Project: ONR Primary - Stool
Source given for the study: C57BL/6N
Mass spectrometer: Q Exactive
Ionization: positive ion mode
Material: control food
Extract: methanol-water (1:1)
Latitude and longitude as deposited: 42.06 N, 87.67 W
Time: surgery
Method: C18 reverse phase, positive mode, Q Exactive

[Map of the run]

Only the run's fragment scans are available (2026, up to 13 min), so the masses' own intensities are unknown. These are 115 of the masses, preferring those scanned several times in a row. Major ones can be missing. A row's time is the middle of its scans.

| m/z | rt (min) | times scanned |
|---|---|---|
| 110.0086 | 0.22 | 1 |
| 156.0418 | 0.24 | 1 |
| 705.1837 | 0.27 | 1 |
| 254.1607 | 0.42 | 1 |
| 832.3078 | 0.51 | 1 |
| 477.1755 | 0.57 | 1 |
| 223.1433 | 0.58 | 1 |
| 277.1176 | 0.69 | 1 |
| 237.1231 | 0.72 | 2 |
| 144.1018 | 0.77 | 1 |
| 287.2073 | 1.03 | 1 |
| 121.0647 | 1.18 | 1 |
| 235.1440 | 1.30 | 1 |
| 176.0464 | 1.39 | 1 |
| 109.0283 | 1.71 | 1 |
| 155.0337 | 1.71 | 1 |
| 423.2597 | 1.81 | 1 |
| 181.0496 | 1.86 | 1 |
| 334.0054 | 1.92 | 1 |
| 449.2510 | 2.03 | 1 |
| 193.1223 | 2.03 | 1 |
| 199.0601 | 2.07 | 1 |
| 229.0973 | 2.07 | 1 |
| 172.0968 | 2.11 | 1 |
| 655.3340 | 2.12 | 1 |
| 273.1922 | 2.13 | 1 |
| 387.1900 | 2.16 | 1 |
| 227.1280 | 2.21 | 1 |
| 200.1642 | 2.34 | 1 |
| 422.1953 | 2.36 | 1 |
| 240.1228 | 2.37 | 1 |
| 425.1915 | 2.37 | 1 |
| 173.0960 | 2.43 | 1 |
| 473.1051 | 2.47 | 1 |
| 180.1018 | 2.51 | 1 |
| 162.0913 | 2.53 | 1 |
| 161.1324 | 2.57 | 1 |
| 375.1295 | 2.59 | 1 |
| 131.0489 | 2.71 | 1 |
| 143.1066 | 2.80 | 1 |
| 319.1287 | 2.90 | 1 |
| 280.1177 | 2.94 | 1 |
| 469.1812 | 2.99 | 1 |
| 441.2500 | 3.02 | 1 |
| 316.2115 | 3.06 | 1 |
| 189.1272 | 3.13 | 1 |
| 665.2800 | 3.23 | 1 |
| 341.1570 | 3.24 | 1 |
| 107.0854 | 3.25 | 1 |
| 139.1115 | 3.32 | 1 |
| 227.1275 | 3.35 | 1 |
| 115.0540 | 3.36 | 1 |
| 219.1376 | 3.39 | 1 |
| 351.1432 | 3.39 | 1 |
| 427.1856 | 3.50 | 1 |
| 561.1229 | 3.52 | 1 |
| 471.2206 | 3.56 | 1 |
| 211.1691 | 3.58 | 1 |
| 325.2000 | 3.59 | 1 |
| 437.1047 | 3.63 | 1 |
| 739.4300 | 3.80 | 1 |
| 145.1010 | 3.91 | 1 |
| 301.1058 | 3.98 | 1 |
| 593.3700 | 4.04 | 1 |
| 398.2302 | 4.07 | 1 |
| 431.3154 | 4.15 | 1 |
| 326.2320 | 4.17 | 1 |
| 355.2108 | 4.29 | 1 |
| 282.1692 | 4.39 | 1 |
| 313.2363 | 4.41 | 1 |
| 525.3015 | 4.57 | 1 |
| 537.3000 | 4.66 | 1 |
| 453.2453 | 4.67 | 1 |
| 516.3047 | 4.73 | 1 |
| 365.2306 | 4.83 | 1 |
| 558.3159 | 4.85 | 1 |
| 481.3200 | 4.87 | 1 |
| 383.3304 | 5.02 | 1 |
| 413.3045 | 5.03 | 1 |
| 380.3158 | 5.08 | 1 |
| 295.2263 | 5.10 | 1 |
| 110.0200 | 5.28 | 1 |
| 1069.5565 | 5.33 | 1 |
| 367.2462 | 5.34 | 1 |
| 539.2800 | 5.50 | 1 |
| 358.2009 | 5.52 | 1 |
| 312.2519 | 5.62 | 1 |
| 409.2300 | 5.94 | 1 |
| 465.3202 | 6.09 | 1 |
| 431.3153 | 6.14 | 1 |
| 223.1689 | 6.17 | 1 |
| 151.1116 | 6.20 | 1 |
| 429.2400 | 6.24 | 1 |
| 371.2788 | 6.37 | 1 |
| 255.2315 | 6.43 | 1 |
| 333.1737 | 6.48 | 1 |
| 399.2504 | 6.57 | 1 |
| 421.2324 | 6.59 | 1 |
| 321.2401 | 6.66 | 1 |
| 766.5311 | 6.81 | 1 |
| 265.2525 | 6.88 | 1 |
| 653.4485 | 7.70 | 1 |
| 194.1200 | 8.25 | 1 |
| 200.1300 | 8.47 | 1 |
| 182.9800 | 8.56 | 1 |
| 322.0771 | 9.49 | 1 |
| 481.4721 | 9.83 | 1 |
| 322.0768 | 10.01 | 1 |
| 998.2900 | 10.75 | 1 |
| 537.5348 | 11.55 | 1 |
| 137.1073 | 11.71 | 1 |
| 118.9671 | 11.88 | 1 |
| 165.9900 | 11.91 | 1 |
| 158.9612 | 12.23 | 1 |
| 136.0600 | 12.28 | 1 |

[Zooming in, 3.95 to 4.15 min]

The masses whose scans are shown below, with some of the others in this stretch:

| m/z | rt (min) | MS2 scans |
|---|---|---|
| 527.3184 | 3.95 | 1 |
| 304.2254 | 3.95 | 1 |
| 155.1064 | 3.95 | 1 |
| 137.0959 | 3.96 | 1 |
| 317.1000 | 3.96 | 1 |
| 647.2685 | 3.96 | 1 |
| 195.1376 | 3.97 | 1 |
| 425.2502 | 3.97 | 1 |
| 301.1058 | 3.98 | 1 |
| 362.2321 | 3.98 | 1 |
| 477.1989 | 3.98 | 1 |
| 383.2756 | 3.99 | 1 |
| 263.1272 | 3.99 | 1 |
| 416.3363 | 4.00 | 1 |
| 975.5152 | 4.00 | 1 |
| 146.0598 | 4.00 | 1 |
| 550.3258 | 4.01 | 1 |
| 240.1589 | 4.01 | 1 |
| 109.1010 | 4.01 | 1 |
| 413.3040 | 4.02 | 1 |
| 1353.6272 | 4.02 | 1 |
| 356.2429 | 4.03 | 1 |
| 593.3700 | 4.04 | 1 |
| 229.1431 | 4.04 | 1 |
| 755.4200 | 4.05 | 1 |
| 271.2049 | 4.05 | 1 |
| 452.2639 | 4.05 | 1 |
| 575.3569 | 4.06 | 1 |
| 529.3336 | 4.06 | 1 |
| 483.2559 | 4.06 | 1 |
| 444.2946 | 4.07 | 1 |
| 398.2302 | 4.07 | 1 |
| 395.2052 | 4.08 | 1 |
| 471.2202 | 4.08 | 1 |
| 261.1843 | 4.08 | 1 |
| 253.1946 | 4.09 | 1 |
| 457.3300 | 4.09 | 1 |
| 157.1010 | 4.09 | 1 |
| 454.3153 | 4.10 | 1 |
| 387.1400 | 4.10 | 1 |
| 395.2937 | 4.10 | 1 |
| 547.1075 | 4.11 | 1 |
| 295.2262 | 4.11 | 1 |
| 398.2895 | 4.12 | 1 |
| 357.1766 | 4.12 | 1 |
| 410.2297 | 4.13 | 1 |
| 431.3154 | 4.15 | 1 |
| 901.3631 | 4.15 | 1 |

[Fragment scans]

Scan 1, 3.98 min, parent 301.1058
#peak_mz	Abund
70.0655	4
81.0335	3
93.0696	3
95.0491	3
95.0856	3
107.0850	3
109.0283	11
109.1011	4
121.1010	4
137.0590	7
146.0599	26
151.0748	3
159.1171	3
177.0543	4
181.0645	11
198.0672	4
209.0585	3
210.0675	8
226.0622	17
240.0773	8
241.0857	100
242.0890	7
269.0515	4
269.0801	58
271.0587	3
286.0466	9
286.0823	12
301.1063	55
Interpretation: [M+H]+ of C17H16O5; a weak lead is 3,4,6-trimethoxyphenanthrene-2,7-diol, COc1cc2c(ccc3cc(O)c(OC)c(OC)c32)cc1O or something close to it.
Peak assignments:
109.0283: C6H5O2+
137.0590: C8H9O2+
181.0645: C13H9O+
226.0622: C14H10O3+•
241.0857: C15H13O3+
269.0801: C16H13O4+
286.0823: C16H14O5+•
301.1063: C17H17O5+ (precursor)

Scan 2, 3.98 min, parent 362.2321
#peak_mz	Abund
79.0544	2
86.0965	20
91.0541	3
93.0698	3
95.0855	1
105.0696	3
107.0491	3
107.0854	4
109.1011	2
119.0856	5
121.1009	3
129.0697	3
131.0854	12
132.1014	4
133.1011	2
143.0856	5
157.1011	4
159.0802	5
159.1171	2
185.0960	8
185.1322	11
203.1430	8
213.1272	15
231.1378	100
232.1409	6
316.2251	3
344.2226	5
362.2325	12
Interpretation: Ion C21H32NO4+, likely [M+H]+ of C21H31NO4; structure open.
Peak assignments:
86.0965: C5H12N+
107.0854: C8H11+
119.0856: C9H11+
131.0854: C10H11+
132.1014: C6H14NO2+
143.0856: C11H11+
157.1011: C12H13+
159.0802: C11H11O+
185.0960: C13H13O+
185.1322: C14H17+
203.1430: C14H19O+
213.1272: C15H17O+
231.1378: C15H19O2+
344.2226: C21H30NO3+
362.2325: C21H32NO4+ (precursor)

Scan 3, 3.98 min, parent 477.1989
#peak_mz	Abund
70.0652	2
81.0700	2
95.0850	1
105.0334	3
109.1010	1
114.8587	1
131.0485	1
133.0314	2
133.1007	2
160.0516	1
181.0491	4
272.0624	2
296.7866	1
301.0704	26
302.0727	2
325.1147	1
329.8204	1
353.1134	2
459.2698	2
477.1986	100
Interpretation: Ion C25H30N2NaO6+, likely [M+Na]+ of C25H30N2O6; structure open. Likely class: Cinnamic acids and derivatives. Another ion of the same compound would help confirm this.
Peak assignments:
70.0652: C4H8N+
81.0700: C6H9+
95.0850: C7H11+
105.0334: C7H5O+
109.1010: C8H13+
131.0485: C9H7O+
133.1007: C10H13+
181.0491: C9H9O4+
301.0704: C16H13O6+
325.1147: C16H18N2NaO4+
477.1986: C25H30N2NaO6+ (precursor)

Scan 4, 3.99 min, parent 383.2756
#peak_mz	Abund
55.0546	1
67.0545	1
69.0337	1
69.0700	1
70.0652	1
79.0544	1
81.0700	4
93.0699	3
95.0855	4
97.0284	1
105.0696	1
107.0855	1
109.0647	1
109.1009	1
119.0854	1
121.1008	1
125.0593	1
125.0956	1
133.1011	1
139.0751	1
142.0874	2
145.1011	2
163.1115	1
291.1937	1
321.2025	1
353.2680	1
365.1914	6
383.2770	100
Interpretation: Small ions: 163.1115 C11H15O+, 145.1011 C11H13+, 133.1011 C10H13+, 125.0956 C8H13O+, 125.0593 C7H9O2+, 121.1008 C9H13+, 119.0854 C9H11+, 109.1009 C8H13+, 109.0647 C7H9O+, 107.0855 C8H11+, 105.0696 C8H9+, 97.0284 C5H5O2+, 95.0855 C7H11+, 93.0699 C7H9+, 81.0700 C6H9+, 79.0544 C6H7+, 70.0652 C4H8N+, 69.0700 C5H9+, 69.0337 C4H5O+, 67.0545 C5H7+, 55.0546 C4H7+. Possible markers: 70.0652 (proline immonium). Formula: undetermined. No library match.

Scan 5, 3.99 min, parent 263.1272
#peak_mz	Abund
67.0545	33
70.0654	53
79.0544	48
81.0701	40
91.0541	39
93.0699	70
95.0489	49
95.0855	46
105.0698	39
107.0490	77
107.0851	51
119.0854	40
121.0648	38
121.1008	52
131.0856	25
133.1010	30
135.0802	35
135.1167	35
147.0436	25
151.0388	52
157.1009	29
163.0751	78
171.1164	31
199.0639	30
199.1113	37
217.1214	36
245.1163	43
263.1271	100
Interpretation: Losses from the precursor: H2O to 245.1163, CH2O2 to 217.1214, CH2O2 + H2O to 199.1113, C5H8O4 to 131.0856. Small ions: 171.1164 C13H15+, 157.1009 C12H13+, 135.1167 C10H15+, 135.0802 C9H11O+, 133.1010 C10H13+, 131.0856 C10H11+, 121.1008 C9H13+, 121.0648 C8H9O+, 119.0854 C9H11+, 107.0851 C8H11+, 107.0490 C7H7O+, 105.0698 C8H9+, 95.0855 C7H11+, 95.0489 C6H7O+, 93.0699 C7H9+, 91.0541 C7H7+, 81.0701 C6H9+, 79.0544 C6H7+, 70.0654 C4H8N+, 67.0545 C5H7+. Possible markers: 91.0541 (benzyl or tropylium), 70.0654 (proline immonium). Formula: undetermined. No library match.

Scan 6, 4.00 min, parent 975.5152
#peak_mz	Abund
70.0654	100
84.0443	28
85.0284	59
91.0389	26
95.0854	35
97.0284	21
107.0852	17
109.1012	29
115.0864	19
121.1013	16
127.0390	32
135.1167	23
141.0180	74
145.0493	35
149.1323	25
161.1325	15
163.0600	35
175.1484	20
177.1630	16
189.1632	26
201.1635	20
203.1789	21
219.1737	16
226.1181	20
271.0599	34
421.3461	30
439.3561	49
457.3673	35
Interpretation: Small ions: 163.0600 C6H11O5+, 161.1325 C12H17+, 149.1323 C11H17+, 135.1167 C10H15+, 127.0390 C6H7O3+, 121.1013 C9H13+, 115.0864 C5H11N2O+, 109.1012 C8H13+, 107.0852 C8H11+, 97.0284 C5H5O2+, 95.0854 C7H11+, 91.0389 C3H7O3+, 85.0284 C4H5O2+, 84.0443 C4H6NO+, 70.0654 C4H8N+. Possible markers: 163.0600 (hexose oxonium), 84.0443 (glutamate or glutamine fragment), 70.0654 (proline immonium). Formula: undetermined. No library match.

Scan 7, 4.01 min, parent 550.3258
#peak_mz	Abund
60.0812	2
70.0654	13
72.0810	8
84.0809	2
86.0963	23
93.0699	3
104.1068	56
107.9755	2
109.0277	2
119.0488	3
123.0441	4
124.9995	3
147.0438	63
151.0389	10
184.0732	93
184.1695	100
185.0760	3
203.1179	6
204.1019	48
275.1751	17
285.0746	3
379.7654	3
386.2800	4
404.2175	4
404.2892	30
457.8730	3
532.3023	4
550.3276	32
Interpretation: Small ions: 104.1068 C5H14NO+, 86.0963 C5H12N+, 72.0810 C4H10N+, 70.0654 C4H8N+. Possible markers: 104.1068 (choline). Formula: undetermined. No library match.

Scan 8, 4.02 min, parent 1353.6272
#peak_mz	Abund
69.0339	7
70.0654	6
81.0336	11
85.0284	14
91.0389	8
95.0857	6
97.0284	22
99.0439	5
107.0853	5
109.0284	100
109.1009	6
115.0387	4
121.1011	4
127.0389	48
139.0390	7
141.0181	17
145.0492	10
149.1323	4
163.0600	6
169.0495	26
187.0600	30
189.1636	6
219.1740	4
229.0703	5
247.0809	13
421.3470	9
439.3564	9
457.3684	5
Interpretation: Tentative composition C63H101O31+.
Peak assignments:
69.0339: C4H5O+
81.0336: C5H5O+
85.0284: C4H5O2+
91.0389: C3H7O3+
95.0857: C7H11+
97.0284: C5H5O2+
99.0439: C5H7O2+
107.0853: C8H11+
109.0284: C6H5O2+
109.1009: C8H13+
115.0387: C5H7O3+
127.0389: C6H7O3+
139.0390: C7H7O3+
141.0181: C6H5O4+
145.0492: C6H9O4+
163.0600: C6H11O5+
169.0495: C8H9O4+
187.0600: C8H11O5+
189.1636: C14H21+
229.0703: C10H13O6+
247.0809: C10H15O7+
421.3470: C30H45O+
439.3564: C30H47O2+
457.3684: C30H49O3+

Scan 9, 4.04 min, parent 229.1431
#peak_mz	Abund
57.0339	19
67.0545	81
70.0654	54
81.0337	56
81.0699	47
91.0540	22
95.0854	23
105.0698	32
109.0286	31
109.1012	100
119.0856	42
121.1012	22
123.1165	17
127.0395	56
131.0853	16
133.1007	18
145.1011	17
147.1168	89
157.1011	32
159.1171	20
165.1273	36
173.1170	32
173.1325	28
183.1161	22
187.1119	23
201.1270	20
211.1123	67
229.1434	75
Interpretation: Losses from the precursor: CH2O2 + H2O to 165.1273. Small ions: 173.1170 C9H17O3+, 165.1273 C11H17O+, 127.0395 C6H7O3+, 123.1165 C9H15+, 121.1012 C9H13+, 109.1012 C8H13+, 95.0854 C7H11+, 81.0699 C6H9+, 81.0337 C5H5O+, 70.0654 C4H8N+, 67.0545 C5H7+, 57.0339 C3H5O+. Possible markers: 70.0654 (proline immonium). Formula: undetermined. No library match.

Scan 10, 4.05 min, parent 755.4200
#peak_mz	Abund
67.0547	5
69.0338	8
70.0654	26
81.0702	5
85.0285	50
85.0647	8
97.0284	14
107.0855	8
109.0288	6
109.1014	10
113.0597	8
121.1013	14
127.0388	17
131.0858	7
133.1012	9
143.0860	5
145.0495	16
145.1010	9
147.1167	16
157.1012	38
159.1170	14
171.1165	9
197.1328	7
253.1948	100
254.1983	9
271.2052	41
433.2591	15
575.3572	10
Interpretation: Small ions: 171.1165 C13H15+, 159.1170 C12H15+, 157.1012 C12H13+, 147.1167 C11H15+, 145.1010 C11H13+, 145.0495 C6H9O4+, 143.0860 C11H11+, 133.1012 C10H13+, 131.0858 C10H11+, 127.0388 C6H7O3+, 121.1013 C9H13+, 113.0597 C6H9O2+, 109.1014 C8H13+, 109.0288 C6H5O2+, 107.0855 C8H11+, 97.0284 C5H5O2+, 85.0647 C5H9O+, 85.0285 C4H5O2+, 70.0654 C4H8N+, 69.0338 C4H5O+, 67.0547 C5H7+. Possible markers: 70.0654 (proline immonium). Formula: undetermined. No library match.

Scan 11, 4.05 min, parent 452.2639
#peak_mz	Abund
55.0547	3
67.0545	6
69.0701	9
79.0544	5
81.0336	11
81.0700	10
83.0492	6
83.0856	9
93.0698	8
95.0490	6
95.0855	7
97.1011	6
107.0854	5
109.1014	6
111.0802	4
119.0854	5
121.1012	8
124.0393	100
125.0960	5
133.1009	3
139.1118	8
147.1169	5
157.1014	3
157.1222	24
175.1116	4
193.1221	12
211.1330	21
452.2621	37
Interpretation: Candidate ion formulas, none certain: C24H38NO7+, score 0.87. Under C24H38NO7+: fragment formulas: 211.1330 C12H19O3+, 193.1221 C12H17O2+, 175.1116 C12H15O+, 157.1222 C9H17O2+, 147.1169 C11H15+, 139.1118 C9H15O+, 125.0960 C8H13O+, 121.1012 C9H13+, 119.0854 C9H11+, 111.0802 C7H11O+, 109.1014 C8H13+, 107.0854 C8H11+, 97.1011 C7H13+, 95.0855 C7H11+, 95.0490 C6H7O+, 93.0698 C7H9+, 83.0856 C6H11+, 83.0492 C5H7O+, 81.0700 C6H9+, 81.0336 C5H5O+, 79.0544 C6H7+, 69.0701 C5H9+, 67.0545 C5H7+. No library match.

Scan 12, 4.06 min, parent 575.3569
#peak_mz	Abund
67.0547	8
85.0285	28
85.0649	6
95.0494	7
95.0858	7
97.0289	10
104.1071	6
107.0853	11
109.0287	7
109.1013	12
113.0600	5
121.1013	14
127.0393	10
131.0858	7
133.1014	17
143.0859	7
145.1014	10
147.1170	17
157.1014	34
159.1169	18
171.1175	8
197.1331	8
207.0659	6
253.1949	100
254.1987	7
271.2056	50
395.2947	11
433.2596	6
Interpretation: [M+H]+ of C33H50O8; a weak lead is C=C1CCC2(OC1)OC1CC3C4CC=C5CC(OC6OC(CO)C(O)C(O)C6O)CCC5(C)C4CCC3(C)C1C2C or something close to it.
Peak assignments:
67.0547: C5H7+
85.0285: C4H5O2+
85.0649: C5H9O+
95.0494: C6H7O+
95.0858: C7H11+
97.0289: C5H5O2+
107.0853: C8H11+
109.0287: C6H5O2+
109.1013: C8H13+
113.0600: C6H9O2+
121.1013: C9H13+
127.0393: C6H7O3+
131.0858: C10H11+
133.1014: C10H13+
143.0859: C11H11+
145.1014: C11H13+
147.1170: C11H15+
157.1014: C12H13+
159.1169: C12H15+
171.1175: C13H15+
197.1331: C15H17+
207.0659: C11H11O4+
253.1949: C19H25+
271.2056: C19H27O+
395.2947: C27H39O2+
433.2596: C25H37O6+
Structure candidates for C33H50O8 [M+H]+, most likely first:
C=C1CCC2(OC1)OC1CC3C4CC=C5CC(OC6OC(CO)C(O)C(O)C6O)CCC5(C)C4CCC3(C)C1C2C, p=0.19
other, p=0.81

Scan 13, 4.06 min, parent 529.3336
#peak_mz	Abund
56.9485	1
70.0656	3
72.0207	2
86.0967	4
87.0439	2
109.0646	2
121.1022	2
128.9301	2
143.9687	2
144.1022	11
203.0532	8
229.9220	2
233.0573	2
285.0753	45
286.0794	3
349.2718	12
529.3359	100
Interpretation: Losses from the precursor: C6H12O6 to 349.2718. Small ions: 144.1022 C7H14NO2+, 109.0646 C7H9O+, 86.0967 C5H12N+, 70.0656 C4H8N+. Formula: undetermined. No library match.

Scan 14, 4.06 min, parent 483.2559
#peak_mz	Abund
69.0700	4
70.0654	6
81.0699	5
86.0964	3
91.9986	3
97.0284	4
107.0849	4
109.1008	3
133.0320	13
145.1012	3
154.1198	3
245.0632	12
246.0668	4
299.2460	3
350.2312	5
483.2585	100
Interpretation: Small ions: 145.1012 C11H13+, 109.1008 C8H13+, 107.0849 C8H11+, 97.0284 C5H5O2+, 86.0964 C5H12N+, 81.0699 C6H9+, 70.0654 C4H8N+, 69.0700 C5H9+. Possible markers: 86.0964 (leucine or isoleucine immonium), 70.0654 (proline immonium). Formula: undetermined. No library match.

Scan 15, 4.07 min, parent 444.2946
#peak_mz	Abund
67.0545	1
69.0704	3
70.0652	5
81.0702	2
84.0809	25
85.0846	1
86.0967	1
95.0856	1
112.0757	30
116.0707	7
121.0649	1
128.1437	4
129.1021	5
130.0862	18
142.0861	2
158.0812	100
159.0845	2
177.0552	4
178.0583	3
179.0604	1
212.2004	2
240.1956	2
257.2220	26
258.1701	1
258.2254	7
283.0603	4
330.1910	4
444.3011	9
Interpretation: Small ions: 158.0812 C7H12NO3+, 130.0862 C6H12NO2+, 129.1021 C6H13N2O+, 116.0707 C5H10NO2+, 112.0757 C6H10NO+, 84.0809 C5H10N+, 70.0652 C4H8N+. Possible markers: 84.0809 (lysine or pipecolate immonium). Formula: undetermined. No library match.

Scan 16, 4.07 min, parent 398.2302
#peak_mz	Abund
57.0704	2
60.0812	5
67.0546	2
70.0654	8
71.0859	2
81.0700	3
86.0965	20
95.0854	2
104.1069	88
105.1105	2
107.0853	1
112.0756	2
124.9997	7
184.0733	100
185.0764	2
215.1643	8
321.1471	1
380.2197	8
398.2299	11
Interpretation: Probably LPC 9:0, C17H36NO7P, as [M+H]+.
Peak assignments:
60.0812: C3H10N+
70.0654: C4H8N+
86.0965: C5H12N+
104.1069: C5H14NO+
124.9997: C2H6O4P+
184.0733: C5H15NO4P+
215.1643: C12H23O3+
380.2197: C17H35NO6P+
398.2299: C17H37NO7P+ (precursor)

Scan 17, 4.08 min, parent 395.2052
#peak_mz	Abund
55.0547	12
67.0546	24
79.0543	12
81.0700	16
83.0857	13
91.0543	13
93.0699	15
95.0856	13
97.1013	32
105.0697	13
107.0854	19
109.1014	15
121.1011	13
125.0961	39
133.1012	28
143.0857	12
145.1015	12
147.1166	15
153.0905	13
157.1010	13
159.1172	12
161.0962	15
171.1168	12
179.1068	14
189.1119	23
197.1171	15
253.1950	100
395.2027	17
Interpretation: Tentative composition C21H31O7+. A better scan would help confirm this.
Peak assignments:
55.0547: C4H7+
67.0546: C5H7+
79.0543: C6H7+
81.0700: C6H9+
83.0857: C6H11+
91.0543: C7H7+
93.0699: C7H9+
95.0856: C7H11+
97.1013: C7H13+
105.0697: C8H9+
107.0854: C8H11+
109.1014: C8H13+
121.1011: C9H13+
125.0961: C8H13O+
133.1012: C10H13+
143.0857: C11H11+
145.1015: C11H13+
147.1166: C11H15+
153.0905: C9H13O2+
157.1010: C12H13+
159.1172: C12H15+
161.0962: C11H13O+
171.1168: C13H15+
179.1068: C11H15O2+
189.1119: C9H17O4+
197.1171: C11H17O3+
253.1950: C19H25+
395.2027: C21H31O7+ (precursor)

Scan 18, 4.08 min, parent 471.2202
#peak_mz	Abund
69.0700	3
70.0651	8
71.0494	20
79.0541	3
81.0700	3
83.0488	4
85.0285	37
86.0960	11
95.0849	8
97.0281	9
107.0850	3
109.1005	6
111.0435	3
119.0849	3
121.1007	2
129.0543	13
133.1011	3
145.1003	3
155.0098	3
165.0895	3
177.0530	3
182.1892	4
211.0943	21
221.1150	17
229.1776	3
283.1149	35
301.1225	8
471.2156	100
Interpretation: Small ions: 133.1011 C10H13+, 129.0543 C6H9O3+, 121.1007 C9H13+, 119.0849 C9H11+, 109.1005 C8H13+, 107.0850 C8H11+, 97.0281 C5H5O2+, 95.0849 C7H11+, 86.0960 C5H12N+, 85.0285 C4H5O2+, 83.0488 C5H7O+, 81.0700 C6H9+, 79.0541 C6H7+, 71.0494 C4H7O+, 70.0651 C4H8N+, 69.0700 C5H9+. Possible markers: 86.0960 (leucine or isoleucine immonium), 70.0651 (proline immonium). Candidate ion formulas, none certain: C22H32N4NaO6+, score 0.09. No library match.

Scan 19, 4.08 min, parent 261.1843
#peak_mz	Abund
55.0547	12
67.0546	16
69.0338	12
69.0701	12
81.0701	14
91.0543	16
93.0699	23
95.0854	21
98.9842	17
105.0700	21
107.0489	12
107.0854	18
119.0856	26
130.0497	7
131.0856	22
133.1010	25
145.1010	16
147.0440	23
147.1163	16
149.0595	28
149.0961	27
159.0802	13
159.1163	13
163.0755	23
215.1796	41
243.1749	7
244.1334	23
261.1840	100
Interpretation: Losses from the precursor: H2O to 243.1749, CH2O2 to 215.1796. Small ions: 159.1163 C12H15+, 149.0961 C10H13O+, 147.1163 C11H15+, 145.1010 C11H13+, 133.1010 C10H13+, 131.0856 C10H11+, 119.0856 C9H11+, 107.0854 C8H11+, 107.0489 C7H7O+, 105.0700 C8H9+, 95.0854 C7H11+, 93.0699 C7H9+, 91.0543 C7H7+, 81.0701 C6H9+, 69.0701 C5H9+, 69.0338 C4H5O+, 67.0546 C5H7+, 55.0547 C4H7+. Possible markers: 91.0543 (benzyl or tropylium). Formula: undetermined. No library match.

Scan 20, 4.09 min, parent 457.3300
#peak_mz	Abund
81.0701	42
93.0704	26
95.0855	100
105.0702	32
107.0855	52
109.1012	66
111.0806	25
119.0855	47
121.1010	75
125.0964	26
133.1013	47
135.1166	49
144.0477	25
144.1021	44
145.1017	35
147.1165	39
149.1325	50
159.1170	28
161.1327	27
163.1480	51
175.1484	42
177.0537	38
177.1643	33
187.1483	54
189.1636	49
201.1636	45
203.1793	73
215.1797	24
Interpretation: Small ions: 163.1480 C12H19+, 161.1327 C12H17+, 159.1170 C12H15+, 149.1325 C11H17+, 147.1165 C11H15+, 145.1017 C11H13+, 144.1021 C7H14NO2+, 135.1166 C10H15+, 133.1013 C10H13+, 125.0964 C8H13O+, 121.1010 C9H13+, 119.0855 C9H11+, 111.0806 C7H11O+, 109.1012 C8H13+, 107.0855 C8H11+, 105.0702 C8H9+, 95.0855 C7H11+, 93.0704 C7H9+, 81.0701 C6H9+. Formula: undetermined. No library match.

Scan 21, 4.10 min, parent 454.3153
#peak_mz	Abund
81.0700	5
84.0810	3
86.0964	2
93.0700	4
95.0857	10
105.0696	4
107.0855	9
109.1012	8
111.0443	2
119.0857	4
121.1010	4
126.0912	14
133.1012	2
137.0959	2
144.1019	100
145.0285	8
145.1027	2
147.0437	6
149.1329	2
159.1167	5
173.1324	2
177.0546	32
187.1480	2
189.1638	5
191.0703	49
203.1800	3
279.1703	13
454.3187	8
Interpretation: Tentative composition C25H44NO6+.
Peak assignments:
81.0700: C6H9+
93.0700: C7H9+
95.0857: C7H11+
105.0696: C8H9+
107.0855: C8H11+
109.1012: C8H13+
119.0857: C9H11+
121.1010: C9H13+
126.0912: C7H12NO+
144.1019: C7H14NO2+
145.0285: C9H5O2+
147.0437: C9H7O2+
159.1167: C12H15+
177.0546: C10H9O3+
189.1638: C14H21+
191.0703: C11H11O3+
454.3187: C25H44NO6+ (precursor)

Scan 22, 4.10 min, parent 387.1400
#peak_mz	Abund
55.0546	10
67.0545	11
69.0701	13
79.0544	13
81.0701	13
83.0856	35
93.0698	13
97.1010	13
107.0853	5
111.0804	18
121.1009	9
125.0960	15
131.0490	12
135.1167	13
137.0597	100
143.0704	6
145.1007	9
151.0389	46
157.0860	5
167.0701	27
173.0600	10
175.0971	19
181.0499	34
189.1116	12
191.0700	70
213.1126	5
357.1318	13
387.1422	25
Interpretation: Small ions: 145.1007 C11H13+, 143.0704 C7H11O3+, 135.1167 C10H15+, 125.0960 C8H13O+, 121.1009 C9H13+, 111.0804 C7H11O+, 107.0853 C8H11+, 97.1010 C7H13+, 93.0698 C7H9+, 83.0856 C6H11+, 81.0701 C6H9+, 79.0544 C6H7+, 69.0701 C5H9+, 67.0545 C5H7+, 55.0546 C4H7+. Candidate ion formulas, none certain: C16H23N2O9+, score 0.37; C14H28O10P+, score 0.14. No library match.

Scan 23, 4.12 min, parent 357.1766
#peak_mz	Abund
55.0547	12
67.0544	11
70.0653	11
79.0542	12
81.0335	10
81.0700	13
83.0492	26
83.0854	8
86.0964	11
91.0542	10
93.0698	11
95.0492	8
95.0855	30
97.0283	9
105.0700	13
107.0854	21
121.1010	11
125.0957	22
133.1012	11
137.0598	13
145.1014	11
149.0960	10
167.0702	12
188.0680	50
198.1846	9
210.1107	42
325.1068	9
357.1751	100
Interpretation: Small ions: 149.0960 C10H13O+, 145.1014 C11H13+, 137.0598 C8H9O2+, 133.1012 C10H13+, 125.0957 C8H13O+, 121.1010 C9H13+, 107.0854 C8H11+, 105.0700 C8H9+, 97.0283 C5H5O2+, 95.0855 C7H11+, 95.0492 C6H7O+, 93.0698 C7H9+, 91.0542 C7H7+, 86.0964 C5H12N+, 83.0854 C6H11+, 83.0492 C5H7O+, 81.0700 C6H9+, 81.0335 C5H5O+, 79.0542 C6H7+, 70.0653 C4H8N+, 67.0544 C5H7+, 55.0547 C4H7+. Possible markers: 91.0542 (benzyl or tropylium), 86.0964 (leucine or isoleucine immonium), 70.0653 (proline immonium). Candidate ion formulas, none certain: C15H25N4O6+, score 0.42. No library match.

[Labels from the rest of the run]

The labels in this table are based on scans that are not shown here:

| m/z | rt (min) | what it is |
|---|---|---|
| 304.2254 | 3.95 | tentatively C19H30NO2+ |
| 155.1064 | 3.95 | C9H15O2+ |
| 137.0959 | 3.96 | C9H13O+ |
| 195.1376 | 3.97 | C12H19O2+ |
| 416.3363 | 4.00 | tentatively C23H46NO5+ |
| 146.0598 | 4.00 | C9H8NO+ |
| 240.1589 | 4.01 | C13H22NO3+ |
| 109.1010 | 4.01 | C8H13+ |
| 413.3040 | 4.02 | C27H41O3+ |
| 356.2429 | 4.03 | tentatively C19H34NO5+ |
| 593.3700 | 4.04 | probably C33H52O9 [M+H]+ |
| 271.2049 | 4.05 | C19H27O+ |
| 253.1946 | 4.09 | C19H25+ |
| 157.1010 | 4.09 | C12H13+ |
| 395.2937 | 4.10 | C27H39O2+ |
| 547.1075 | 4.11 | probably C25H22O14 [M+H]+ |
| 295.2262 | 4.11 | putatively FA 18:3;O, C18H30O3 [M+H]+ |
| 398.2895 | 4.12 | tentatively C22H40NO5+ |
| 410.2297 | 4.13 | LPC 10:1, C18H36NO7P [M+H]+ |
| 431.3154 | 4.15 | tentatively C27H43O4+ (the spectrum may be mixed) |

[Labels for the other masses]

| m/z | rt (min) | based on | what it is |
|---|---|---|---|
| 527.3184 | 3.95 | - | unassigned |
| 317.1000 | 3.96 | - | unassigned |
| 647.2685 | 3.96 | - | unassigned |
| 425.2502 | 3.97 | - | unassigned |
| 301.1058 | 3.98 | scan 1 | tentatively 3,4,6-trimethoxyphenanthrene-2,7-diol or an isomer, C17H16O5 [M+H]+ |
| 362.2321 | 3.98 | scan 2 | probably C21H31NO4 [M+H]+ |
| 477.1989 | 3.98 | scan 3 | probably C25H30N2O6 [M+Na]+ |
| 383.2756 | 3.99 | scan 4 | unassigned |
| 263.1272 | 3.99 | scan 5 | unassigned |
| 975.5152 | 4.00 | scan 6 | unassigned |
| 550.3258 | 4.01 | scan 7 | unassigned |
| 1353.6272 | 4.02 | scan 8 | tentatively C63H101O31+ |
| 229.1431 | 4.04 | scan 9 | unassigned |
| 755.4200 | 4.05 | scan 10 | unassigned |
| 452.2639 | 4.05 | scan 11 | unassigned |
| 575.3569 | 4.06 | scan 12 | tentatively C=C1CCC2(OC1)OC1CC3C4CC=C5CC(OC6OC(CO)C(O)C(O)C6O)CCC5(C)C4CCC3(C)C1C2C or an isomer, C33H50O8 [M+H]+ |
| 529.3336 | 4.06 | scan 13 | unassigned |
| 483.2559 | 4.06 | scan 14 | unassigned |
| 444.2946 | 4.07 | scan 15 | unassigned |
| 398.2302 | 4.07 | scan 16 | likely LPC 9:0, C17H36NO7P [M+H]+, often an added standard |
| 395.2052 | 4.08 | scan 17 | tentatively C21H31O7+ |
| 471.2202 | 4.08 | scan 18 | unassigned |
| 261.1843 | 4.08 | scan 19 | unassigned |
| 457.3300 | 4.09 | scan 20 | unassigned |
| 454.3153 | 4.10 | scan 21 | tentatively C25H44NO6+ |
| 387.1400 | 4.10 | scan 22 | unassigned |
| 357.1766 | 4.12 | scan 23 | unassigned |
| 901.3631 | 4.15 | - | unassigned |